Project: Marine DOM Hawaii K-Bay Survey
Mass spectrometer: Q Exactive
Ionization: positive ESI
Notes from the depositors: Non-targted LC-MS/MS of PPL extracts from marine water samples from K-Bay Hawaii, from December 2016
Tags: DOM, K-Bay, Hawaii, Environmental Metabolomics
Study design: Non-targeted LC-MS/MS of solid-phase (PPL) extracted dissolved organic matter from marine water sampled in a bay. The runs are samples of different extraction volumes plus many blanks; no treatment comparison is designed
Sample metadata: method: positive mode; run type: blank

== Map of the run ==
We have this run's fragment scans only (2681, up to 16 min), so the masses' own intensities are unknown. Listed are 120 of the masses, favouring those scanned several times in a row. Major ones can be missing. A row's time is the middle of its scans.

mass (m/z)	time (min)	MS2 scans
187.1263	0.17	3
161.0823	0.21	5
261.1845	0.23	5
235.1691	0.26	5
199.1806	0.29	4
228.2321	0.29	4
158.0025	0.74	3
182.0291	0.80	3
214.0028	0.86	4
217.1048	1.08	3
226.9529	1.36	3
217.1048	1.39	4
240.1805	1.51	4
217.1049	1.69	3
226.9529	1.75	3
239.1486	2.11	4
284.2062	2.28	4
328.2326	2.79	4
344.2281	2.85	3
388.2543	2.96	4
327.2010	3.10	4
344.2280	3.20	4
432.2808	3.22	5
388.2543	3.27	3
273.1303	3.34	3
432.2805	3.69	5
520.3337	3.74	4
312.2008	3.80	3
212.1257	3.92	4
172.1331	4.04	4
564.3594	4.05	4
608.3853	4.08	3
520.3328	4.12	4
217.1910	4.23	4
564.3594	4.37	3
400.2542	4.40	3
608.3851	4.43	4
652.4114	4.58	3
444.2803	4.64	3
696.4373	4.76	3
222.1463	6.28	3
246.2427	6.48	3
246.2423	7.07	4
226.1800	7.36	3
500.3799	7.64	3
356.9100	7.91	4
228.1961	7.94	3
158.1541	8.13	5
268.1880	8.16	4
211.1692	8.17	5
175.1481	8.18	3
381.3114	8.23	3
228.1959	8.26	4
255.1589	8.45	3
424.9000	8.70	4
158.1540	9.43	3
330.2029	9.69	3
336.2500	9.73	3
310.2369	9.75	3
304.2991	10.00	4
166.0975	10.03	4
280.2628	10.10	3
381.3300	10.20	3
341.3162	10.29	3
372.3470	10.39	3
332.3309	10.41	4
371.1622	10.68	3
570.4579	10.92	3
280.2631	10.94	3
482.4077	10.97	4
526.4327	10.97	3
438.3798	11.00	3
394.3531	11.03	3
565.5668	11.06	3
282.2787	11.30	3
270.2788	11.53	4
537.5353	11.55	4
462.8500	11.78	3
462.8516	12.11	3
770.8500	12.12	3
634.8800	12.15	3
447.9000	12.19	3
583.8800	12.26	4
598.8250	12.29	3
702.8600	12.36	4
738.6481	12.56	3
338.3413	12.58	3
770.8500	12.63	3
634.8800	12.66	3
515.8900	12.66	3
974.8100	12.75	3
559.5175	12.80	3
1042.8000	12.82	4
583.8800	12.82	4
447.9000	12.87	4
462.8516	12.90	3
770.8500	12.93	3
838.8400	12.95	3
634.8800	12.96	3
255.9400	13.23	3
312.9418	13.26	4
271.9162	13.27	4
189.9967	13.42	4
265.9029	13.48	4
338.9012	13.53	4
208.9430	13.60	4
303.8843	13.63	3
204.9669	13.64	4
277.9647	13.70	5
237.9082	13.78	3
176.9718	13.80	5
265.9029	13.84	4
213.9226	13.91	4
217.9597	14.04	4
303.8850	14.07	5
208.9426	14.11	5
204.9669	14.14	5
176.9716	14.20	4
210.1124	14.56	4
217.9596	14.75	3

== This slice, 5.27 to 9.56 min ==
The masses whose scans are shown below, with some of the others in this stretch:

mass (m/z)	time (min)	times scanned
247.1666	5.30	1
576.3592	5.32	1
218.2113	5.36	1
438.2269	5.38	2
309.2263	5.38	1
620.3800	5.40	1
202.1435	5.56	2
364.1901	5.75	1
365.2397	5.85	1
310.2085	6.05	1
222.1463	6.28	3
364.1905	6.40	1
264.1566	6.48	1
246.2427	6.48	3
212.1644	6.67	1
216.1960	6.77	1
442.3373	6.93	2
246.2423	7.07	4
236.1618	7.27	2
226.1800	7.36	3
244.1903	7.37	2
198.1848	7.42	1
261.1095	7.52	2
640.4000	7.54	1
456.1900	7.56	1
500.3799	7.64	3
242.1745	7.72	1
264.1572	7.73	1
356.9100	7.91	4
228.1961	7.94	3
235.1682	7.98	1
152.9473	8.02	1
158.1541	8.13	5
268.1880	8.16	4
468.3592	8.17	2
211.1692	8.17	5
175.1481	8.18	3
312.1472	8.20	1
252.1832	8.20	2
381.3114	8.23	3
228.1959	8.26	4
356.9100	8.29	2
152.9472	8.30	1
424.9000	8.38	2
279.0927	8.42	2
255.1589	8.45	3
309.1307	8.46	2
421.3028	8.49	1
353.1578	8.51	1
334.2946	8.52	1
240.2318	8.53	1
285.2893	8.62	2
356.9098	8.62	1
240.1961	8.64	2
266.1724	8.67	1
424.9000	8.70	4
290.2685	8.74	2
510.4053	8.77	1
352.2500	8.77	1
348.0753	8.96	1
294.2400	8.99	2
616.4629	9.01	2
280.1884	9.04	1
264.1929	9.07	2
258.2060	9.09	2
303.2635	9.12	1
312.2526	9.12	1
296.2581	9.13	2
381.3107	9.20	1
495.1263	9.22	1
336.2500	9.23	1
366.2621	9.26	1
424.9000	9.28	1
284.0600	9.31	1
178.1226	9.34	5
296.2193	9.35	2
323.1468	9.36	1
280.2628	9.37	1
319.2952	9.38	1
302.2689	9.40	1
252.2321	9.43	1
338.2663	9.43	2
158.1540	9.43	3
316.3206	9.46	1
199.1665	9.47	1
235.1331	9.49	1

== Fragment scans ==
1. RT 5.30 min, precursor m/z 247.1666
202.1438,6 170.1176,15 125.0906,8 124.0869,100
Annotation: Best ion formula, uncertain: C12H19N6+. The call may need more than this one scan. (p = 0.78).
Assigned peaks: 124.0869 = C6H10N3+ (loss of C6H9N3)

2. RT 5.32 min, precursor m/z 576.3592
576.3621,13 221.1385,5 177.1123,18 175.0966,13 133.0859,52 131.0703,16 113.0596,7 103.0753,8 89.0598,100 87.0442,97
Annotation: Likely formula C25H50O13 ([M+NH4]+, ion C25H54NO13+). (p = 0.96).
Structure candidates for C25H50O13 [M+NH4]+, most likely first: COCCOCCOCCOCCOCCOCCOCCOCCOCCOCCOCCC(=O)OC, p=5%; OCCOCCOCCOCCOCCOCCOCCOCCOCCOCCOCCOCC1CO1, p=5%; CCOC(=O)CCOCCOCCOCCOCCOCCOCCOCCOCCOCCOCCO, p=5%; COCCOCCOCCOCCOCCOCCOCCOCCOCCOCCOCCOC(C)=O, p=3%; something else, p=82%
Assigned peaks: 87.0442 = C4H7O2+; 89.0598 = C4H9O2+; 103.0753 = C5H11O2+; 113.0596 = C6H9O2+; 131.0703 = C6H11O3+; 133.0859 = C6H13O3+; 175.0966 = C8H15O4+; 177.1123 = C8H17O4+; 221.1385 = C10H21O5+; 576.3621 = C25H54NO13+ precursor

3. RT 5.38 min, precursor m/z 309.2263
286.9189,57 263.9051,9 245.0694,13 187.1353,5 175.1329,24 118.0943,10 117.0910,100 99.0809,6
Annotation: Likely formula C15H32O6 ([M+H]+, ion C15H33O6+). (p = 0.93). Likely class: Organooxygen compounds.
Structure candidates for C15H32O6 [M+H]+, most likely first: PPG (5), CC(O)COC(C)COC(C)COC(C)COC(C)CO, p=28%; OCCCOCCCOCCCOCCCOCCCO, p=6%; CC(O)COCC(C)OC(C)COCC(C)OC(C)CO, p=4%; something else, p=62%
Assigned peaks: 99.0809 = C6H11O+; 117.0910 = C6H13O2+ (loss of C9H20O4); 175.1329 = C9H19O3+ (loss of C6H14O3)

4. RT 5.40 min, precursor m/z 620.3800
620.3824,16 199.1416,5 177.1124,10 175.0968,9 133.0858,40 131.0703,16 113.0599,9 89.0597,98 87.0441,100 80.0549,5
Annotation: Formula candidates: C34H54NO9+ 0.63. Under C34H54NO9+: assigned ions: 175.0968 C8H15O4+, 131.0703 C6H11O3+, 113.0599 C6H9O2+, 87.0441 C4H7O2+. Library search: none.

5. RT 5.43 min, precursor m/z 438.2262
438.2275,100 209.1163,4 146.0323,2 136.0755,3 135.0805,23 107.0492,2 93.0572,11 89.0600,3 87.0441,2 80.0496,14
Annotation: Likely formula C26H32NO5 ([M]+, ion C26H32NO5+). (p = 0.94). Likely class: Benzene and substituted derivatives.
Structure candidates for C26H32NO5 [M]+, most likely first: CC(C)(c1ccc(OCC(O)CO)cc1)c1ccc(OCC(O)C[n+]2ccccc2)cc1 (in silico), p=20%; something else, p=80%
Assigned peaks: 80.0496 = C5H6N+; 87.0441 = C4H7O2+; 93.0572 = C6H7N+•; 107.0492 = C7H7O+; 135.0805 = C9H11O+; 136.0755 = C8H10NO+; 438.2275 = C26H32NO5+ precursor

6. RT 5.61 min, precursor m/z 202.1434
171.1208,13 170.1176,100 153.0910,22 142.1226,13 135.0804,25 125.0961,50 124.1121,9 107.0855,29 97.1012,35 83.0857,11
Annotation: Likely formula C10H19NO3 ([M+H]+, ion C10H20NO3+). (p = 0.99). Likely class: Fatty Acyls.
Structure candidates for C10H19NO3 [M+H]+, most likely first: methyl 9-amino-9-oxononanoate, COC(=O)CCCCCCCC(N)=O, p=42%; 10-amino-10-oxodecanoic acid, NC(=O)CCCCCCCCC(=O)O, p=3%; 8-amino-3,6-dimethyl-8-oxooctanoic acid, CC(CCC(C)CC(=O)O)CC(N)=O, p=3%; something else, p=52%
Assigned peaks: 83.0857 = C6H11+ (loss of C4H9NO3); 97.1012 = C7H13+ (loss of C3H7NO3); 107.0855 = C8H11+; 124.1121 = C8H14N+ (loss of C2H6O3); 125.0961 = C8H13O+ (loss of C2H7NO2); 135.0804 = C9H11O+; 142.1226 = C8H16NO+ (loss of C2H4O2); 153.0910 = C9H13O2+; 170.1176 = C9H16NO2+ (loss of CH4O)

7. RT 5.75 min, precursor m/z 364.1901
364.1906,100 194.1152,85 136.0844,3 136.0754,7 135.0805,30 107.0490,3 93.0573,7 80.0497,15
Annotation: Formula candidates: C15H30N3O5S+ 0.52. If right, neutral C15H29N3O5S, [M+H]+. Under C15H30N3O5S+: fragment formulas: 136.0754 C8H10NO+, 135.0805 C9H11O+, 80.0497 C5H6N+. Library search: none.

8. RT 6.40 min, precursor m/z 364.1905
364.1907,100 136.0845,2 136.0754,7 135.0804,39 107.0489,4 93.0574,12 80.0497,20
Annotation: Composition C23H26NO3+; not identified further. (p = 0.98). Likely class: Benzene and substituted derivatives.
Assigned peaks: 80.0497 = C5H6N+; 93.0574 = C6H7N+•; 107.0489 = C7H7O+; 135.0804 = C9H11O+; 136.0754 = C8H10NO+; 364.1907 = C23H26NO3+ precursor

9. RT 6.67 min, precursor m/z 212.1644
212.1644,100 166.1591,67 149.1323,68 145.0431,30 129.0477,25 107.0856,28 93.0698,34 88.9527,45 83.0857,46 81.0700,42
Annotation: Composition C12H22NO2+; not identified further. (p = 1.00).
Structure candidates, most likely first: azacyclotridecane-2,13-dione, O=C1CCCCCCCCCCC(=O)N1 as [M+H]+, p=16%; 12-amino-12-oxododecanoic acid, NC(=O)CCCCCCCCCCC(=O)O as [M+H-H2O]+ (in silico), p=9%; something else, p=75%
Assigned peaks: 81.0700 = C6H9+ (loss of C6H13NO2); 83.0857 = C6H11+ (loss of C6H11NO2); 93.0698 = C7H9+ (loss of C5H13NO2); 107.0856 = C8H11+ (loss of C4H11NO2); 149.1323 = C11H17+ (loss of CH5NO2); 166.1591 = C11H20N+ (loss of CH2O2); 212.1644 = C12H22NO2+ precursor

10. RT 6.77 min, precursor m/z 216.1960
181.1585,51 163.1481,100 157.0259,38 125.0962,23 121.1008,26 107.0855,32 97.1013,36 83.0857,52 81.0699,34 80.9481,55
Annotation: Composition C12H26NO2+; not identified further. (p = 1.00).
Structure candidates for C12H25NO2 [M+H]+, most likely first: 12-hydroxydodecanamide, NC(=O)CCCCCCCCCCCO, p=15%; 3-hydroxydodecanamide, CCCCCCCCCC(O)CC(N)=O, p=7%; something else, p=78%
Assigned peaks: 81.0699 = C6H9+; 83.0857 = C6H11+ (loss of C6H15NO2); 97.1013 = C7H13+ (loss of C5H13NO2); 107.0855 = C8H11+; 121.1008 = C9H13+; 163.1481 = C12H19+ (loss of 2 H2O + NH3); 181.1585 = C12H21O+ (loss of H2O + NH3)

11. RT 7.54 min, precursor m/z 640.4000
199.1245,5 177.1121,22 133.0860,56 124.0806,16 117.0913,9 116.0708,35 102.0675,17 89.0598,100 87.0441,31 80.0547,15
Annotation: Small ions: 133.0860 C6H13O3+, 117.0913 C6H13O2+, 116.0708 C5H10NO2+, 89.0598 C4H9O2+, 87.0441 C4H7O2+. No confident formula. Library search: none.

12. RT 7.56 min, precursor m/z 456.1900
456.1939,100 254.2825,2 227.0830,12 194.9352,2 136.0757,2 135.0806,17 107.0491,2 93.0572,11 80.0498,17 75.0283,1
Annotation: Small ions: 136.0757 C8H10NO+, 135.0806 C9H11O+, 107.0491 C7H7O+, 80.0498 C5H6N+. No confident formula. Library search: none.

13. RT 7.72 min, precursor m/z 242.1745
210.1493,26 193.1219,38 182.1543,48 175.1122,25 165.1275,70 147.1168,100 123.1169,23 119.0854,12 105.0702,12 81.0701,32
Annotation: Likely formula C13H23NO3 ([M+H]+, ion C13H24NO3+). (p = 0.95). Likely class: Fatty Acyls.
Assigned peaks: 81.0701 = C6H9+ (loss of C7H15NO3); 105.0702 = C8H9+; 119.0854 = C9H11+; 123.1169 = C9H15+ (loss of C4H9NO3); 147.1168 = C11H15+; 165.1275 = C11H17O+ (loss of C2H7NO2); 175.1122 = C12H15O+; 182.1543 = C11H20NO+ (loss of C2H4O2); 193.1219 = C12H17O2+; 210.1493 = C12H20NO2+ (loss of CH4O)

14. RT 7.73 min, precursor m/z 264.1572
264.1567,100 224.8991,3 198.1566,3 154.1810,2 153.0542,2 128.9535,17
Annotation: Comes out with scan 13, and the two masses fit one molecule, C13H23NO3, as [M+H]+ there and [M+Na]+ here. That would make the ion C13H23NNaO3+.

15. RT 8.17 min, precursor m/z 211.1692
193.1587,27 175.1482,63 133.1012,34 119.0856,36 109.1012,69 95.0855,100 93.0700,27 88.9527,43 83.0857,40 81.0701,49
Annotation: Composition C13H23O2+; not identified further. (p = 1.00).
Assigned peaks: 81.0701 = C6H9+ (loss of C7H14O2); 83.0857 = C6H11+ (loss of C7H12O2); 93.0700 = C7H9+ (loss of C6H14O2); 95.0855 = C7H11+ (loss of C6H12O2); 109.1012 = C8H13+ (loss of C5H10O2); 133.1012 = C10H13+; 175.1482 = C13H19+ (loss of 2 H2O); 193.1587 = C13H21O+ (loss of H2O)

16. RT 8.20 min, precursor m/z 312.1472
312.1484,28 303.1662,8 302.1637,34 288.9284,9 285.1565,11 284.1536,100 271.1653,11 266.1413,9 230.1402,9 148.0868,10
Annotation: Mass differences fit CO to 284.1536. Small ions: 148.0868 C8H10N3+. No confident formula. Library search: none.

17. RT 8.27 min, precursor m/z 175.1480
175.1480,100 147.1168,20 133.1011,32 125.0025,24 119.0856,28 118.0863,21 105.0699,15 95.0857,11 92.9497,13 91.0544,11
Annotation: Composition C13H19+; not identified further. (p = 1.00).
Assigned peaks: 91.0544 = C7H7+ (loss of C6H12); 95.0857 = C7H11+ (loss of C6H8); 105.0699 = C8H9+ (loss of C5H10); 119.0856 = C9H11+ (loss of C4H8); 133.1011 = C10H13+ (loss of C3H6); 147.1168 = C11H15+ (loss of C2H4); 175.1480 = C13H19+ precursor

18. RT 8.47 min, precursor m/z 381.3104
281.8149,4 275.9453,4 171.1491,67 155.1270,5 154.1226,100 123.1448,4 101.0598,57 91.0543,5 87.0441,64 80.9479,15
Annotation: Formula candidates: C22H41N2O3+ 0.72. If right, neutral C22H40N2O3, [M+H]+. Under C22H41N2O3+: fragment formulas: 171.1491 C9H19N2O+, 154.1226 C9H16NO+, 101.0598 C5H9O2+, 91.0543 C7H7+, 87.0441 C4H7O2+. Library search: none.

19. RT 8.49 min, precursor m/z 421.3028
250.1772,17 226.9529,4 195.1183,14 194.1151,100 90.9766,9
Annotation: Best ion formula, uncertain: C22H42N2NaO4+. (p = 0.61).
Assigned peaks: 194.1151 = C9H17NNaO2+; 250.1772 = C13H25NNaO2+ (loss of C9H17NO2)

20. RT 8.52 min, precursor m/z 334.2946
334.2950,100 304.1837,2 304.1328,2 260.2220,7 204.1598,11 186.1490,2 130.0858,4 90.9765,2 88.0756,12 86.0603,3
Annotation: Likely formula C18H39NO4 ([M+H]+, ion C18H40NO4+). (p = 0.91).
Assigned peaks: 86.0603 = C4H8NO+; 88.0756 = C4H10NO+; 130.0858 = C6H12NO2+; 204.1598 = C10H22NO3+ (loss of C8H18O); 260.2220 = C14H30NO3+ (loss of C4H10O); 334.2950 = C18H40NO4+ precursor

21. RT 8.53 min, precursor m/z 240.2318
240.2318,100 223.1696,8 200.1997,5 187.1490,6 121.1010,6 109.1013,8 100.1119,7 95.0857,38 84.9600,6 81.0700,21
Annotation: Composition C15H30NO+; not identified further. (p = 0.99).
Assigned peaks: 81.0700 = C6H9+ (loss of C9H21NO); 95.0857 = C7H11+ (loss of C8H19NO); 100.1119 = C6H14N+ (loss of C9H16O); 109.1013 = C8H13+ (loss of C7H17NO); 121.1010 = C9H13+; 240.2318 = C15H30NO+ precursor

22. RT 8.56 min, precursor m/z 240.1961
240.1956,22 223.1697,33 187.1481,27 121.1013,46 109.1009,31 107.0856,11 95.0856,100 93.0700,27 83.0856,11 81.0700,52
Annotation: Composition C14H26NO2+; not identified further. (p = 0.99).
Assigned peaks: 81.0700 = C6H9+ (loss of C8H17NO2); 83.0856 = C6H11+ (loss of C8H15NO2); 93.0700 = C7H9+ (loss of C7H17NO2); 95.0856 = C7H11+ (loss of C7H15NO2); 107.0856 = C8H11+ (loss of C6H15NO2); 109.1009 = C8H13+ (loss of C6H13NO2); 121.1013 = C9H13+ (loss of C5H13NO2); 187.1481 = C14H19+ (loss of 2 H2O + NH3); 223.1697 = C14H23O2+ (loss of NH3); 240.1956 = C14H26NO2+ precursor

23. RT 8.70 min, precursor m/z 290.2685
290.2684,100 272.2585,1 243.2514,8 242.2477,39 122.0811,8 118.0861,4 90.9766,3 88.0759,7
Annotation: Composition C16H36NO3+; not identified further. (p = 0.99). Likely class: Organonitrogen compounds.
Assigned peaks: 88.0759 = C4H10NO+; 118.0861 = C5H12NO2+ (loss of C11H24O); 122.0811 = C4H12NO3+ (loss of C12H24); 242.2477 = C15H32NO+ (loss of CH4O2); 290.2684 = C16H36NO3+ precursor

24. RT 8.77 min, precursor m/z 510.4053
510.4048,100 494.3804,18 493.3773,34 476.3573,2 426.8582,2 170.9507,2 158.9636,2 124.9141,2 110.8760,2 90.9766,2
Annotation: Best ion formula, uncertain: C32H52N3O2+. (p = 0.51).
Structure candidates for C32H48N2O2 [M+NH4]+, most likely first: 1-N,1-N,3-N,3-N-tetracyclohexylbenzene-1,3-dicarboxamide, O=C(c1cccc(C(=O)N(C2CCCCC2)C2CCCCC2)c1)N(C1CCCCC1)C1CCCCC1, p=12%; something else, p=88%
Assigned peaks: 493.3773 = C32H49N2O2+ (loss of NH3); 510.4048 = C32H52N3O2+ precursor

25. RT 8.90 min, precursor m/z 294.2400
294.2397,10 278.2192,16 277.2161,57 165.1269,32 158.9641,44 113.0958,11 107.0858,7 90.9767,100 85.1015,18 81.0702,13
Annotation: Composition C16H33NNaO2+; not identified further. Another ion of the same compound would help confirm this. Some main peaks are unassigned, so the spectrum may be mixed.

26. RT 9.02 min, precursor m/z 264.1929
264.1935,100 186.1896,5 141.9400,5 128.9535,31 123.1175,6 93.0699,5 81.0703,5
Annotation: Small ions: 123.1175 C9H15+, 81.0703 C6H9+. No confident formula. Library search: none.

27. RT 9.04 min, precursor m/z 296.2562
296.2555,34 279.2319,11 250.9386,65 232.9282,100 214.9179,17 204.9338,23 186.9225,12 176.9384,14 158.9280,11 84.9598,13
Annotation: Likely inorganic or metal-containing ion. (p = 0.80)

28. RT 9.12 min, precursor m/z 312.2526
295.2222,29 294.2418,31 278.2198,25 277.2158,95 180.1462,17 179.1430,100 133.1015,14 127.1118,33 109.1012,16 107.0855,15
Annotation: Composition C18H34NO3+; not identified further. (p = 1.00). Likely class: Hydroxy acids and derivatives.
Assigned peaks: 107.0855 = C8H11+; 109.1012 = C8H13+; 127.1118 = C8H15O+ (loss of C10H19NO2); 133.1015 = C10H13+; 179.1430 = C12H19O+ (loss of C6H15NO2); 277.2158 = C18H29O2+ (loss of H2O + NH3); 294.2418 = C18H32NO2+ (loss of H2O)

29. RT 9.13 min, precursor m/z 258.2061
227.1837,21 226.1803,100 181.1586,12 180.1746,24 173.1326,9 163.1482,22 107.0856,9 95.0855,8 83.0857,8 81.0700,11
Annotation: Likely formula C14H27NO3 ([M+H]+, ion C14H28NO3+). (p = 0.98). Likely class: Fatty Acyls.
Structure candidates for C14H27NO3 [M+H]+, most likely first: COC(=O)CCCCCCCCCCCC(N)=O (in silico), p=9%; 14-amino-14-oxotetradecanoic acid, NC(=O)CCCCCCCCCCCCC(=O)O (in silico), p=3%; something else, p=88%
Assigned peaks: 81.0700 = C6H9+ (loss of C8H19NO3); 83.0857 = C6H11+ (loss of C8H17NO3); 95.0855 = C7H11+ (loss of C7H17NO3); 107.0856 = C8H11+; 163.1482 = C12H19+; 173.1326 = C13H17+; 180.1746 = C12H22N+ (loss of C2H6O3); 181.1586 = C12H21O+ (loss of C2H7NO2); 226.1803 = C13H24NO2+ (loss of CH4O)

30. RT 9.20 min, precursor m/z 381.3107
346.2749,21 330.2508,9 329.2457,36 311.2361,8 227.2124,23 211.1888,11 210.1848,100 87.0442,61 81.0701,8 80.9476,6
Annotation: Best ion formula, uncertain: C22H41N2O3+. (p = 0.63).
Assigned peaks: 81.0701 = C6H9+; 87.0442 = C4H7O2+; 210.1848 = C13H24NO+ (loss of C9H17NO2); 227.2124 = C13H27N2O+ (loss of C9H14O2); 346.2749 = C22H36NO2+ (loss of H2O + NH3)

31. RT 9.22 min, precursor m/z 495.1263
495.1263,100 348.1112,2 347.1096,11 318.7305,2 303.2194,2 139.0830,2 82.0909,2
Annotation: Best ion formula, uncertain: C24H24NaO10+.

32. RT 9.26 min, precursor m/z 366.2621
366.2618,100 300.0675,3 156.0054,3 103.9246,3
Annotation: Best ion formula, uncertain: C19H37NNaO4+. Another ion of the same compound would help confirm this.

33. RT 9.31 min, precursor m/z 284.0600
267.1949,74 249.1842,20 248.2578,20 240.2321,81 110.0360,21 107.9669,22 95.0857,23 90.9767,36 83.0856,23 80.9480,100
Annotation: Small ions: 95.0857 C7H11+, 83.0856 C6H11+. No confident formula. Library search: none.

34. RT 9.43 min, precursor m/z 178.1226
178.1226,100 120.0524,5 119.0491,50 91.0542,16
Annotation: Composition C11H16NO+; not identified further. (p = 1.00).
Assigned peaks: 91.0542 = C7H7+ (loss of C4H9NO); 119.0491 = C8H7O+ (loss of C3H9N); 178.1226 = C11H16NO+ precursor

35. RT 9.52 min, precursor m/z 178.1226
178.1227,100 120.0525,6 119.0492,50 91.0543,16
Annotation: Composition C11H16NO+; not identified further. (p = 1.00).
Assigned peaks: 91.0543 = C7H7+ (loss of C4H9NO); 119.0492 = C8H7O+ (loss of C3H9N); 178.1227 = C11H16NO+ precursor

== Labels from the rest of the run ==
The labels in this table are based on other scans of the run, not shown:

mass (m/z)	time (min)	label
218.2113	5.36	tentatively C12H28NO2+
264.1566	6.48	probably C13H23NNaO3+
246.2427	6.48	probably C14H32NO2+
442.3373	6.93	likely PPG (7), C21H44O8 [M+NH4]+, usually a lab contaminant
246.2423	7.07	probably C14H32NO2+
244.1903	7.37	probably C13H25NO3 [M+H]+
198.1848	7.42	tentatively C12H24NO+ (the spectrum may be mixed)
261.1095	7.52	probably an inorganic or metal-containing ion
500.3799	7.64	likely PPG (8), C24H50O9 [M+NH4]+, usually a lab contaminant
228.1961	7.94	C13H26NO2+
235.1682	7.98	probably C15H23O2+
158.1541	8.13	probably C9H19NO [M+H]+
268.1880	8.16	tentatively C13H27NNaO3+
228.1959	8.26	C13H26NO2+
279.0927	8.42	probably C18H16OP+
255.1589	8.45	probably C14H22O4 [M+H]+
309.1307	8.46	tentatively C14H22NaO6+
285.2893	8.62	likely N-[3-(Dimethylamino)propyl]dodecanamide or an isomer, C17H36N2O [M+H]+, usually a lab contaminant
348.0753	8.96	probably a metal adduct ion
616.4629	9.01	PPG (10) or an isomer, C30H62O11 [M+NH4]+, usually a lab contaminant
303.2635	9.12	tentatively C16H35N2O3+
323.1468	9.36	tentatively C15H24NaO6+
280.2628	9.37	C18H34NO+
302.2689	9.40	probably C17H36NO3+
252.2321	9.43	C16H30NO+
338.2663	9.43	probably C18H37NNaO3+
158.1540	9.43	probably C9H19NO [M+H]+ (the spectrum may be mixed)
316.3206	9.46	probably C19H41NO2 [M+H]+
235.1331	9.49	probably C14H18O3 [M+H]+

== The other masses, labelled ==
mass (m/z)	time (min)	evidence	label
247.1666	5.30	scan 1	tentatively C12H19N6+
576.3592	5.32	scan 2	probably C25H50O13 [M+NH4]+, in a PEG-type series, so probably a contaminant
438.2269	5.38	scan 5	probably C26H32NO5 [M]+
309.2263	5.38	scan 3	probably C15H32O6 [M+H]+
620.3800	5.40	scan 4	no label
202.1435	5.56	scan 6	probably C10H19NO3 [M+H]+
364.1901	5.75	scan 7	no label
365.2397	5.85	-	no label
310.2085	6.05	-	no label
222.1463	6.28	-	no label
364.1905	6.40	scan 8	C23H26NO3+
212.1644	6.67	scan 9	C12H22NO2+
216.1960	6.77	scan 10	C12H26NO2+
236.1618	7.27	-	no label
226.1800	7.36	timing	probably [M+H-H2O]+ of the molecule that gives 244.1903 (C13H25NO3)
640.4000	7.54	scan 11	no label
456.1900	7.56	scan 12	no label
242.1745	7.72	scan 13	probably C13H23NO3 [M+H]+
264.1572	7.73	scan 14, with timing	probably [M+Na]+ of the molecule that gives 242.1745 (C13H23NO3)
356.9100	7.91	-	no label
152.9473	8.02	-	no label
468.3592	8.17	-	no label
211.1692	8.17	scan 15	C13H23O2+
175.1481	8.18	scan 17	C13H19+
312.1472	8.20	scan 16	no label
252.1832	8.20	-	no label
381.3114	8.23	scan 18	no label
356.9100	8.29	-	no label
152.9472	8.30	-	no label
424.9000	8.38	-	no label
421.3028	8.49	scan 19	tentatively C22H42N2NaO4+
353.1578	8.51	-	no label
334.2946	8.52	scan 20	probably C18H39NO4 [M+H]+
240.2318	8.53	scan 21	C15H30NO+
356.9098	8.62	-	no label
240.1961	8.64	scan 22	C14H26NO2+
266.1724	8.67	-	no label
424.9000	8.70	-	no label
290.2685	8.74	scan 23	C16H36NO3+
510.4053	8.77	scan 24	tentatively C32H52N3O2+
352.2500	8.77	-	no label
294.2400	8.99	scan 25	probably C16H33NNaO2+ (the spectrum may be mixed)
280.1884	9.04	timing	probably [M+Na]+ of the molecule that gives 258.2060 (C14H27NO3)
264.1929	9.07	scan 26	no label
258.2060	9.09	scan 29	probably C14H27NO3 [M+H]+
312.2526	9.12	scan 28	C18H34NO3+
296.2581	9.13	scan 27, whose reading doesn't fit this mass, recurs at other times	no label (perhaps background, or a peak's tail)
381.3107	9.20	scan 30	tentatively C22H41N2O3+
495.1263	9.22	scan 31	tentatively C24H24NaO10+
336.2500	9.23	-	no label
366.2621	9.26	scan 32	tentatively C19H37NNaO4+
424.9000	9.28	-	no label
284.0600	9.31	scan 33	no label
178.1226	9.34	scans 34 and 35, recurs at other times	C11H16NO+ (perhaps background, or a peak's tail)
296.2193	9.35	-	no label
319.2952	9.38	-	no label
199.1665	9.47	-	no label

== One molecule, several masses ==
- At 7.37 min, 2 masses probably come from one molecule, C13H25NO3: 244.1903 [M+H]+ and 226.1800 [M+H-H2O]+.
- At 7.72 min, 2 masses probably come from one molecule, C13H23NO3: 242.1745 [M+H]+ and 264.1572 [M+Na]+.
- At 9.09 min, 2 masses probably come from one molecule, C14H27NO3: 258.2060 [M+H]+ and 280.1884 [M+Na]+.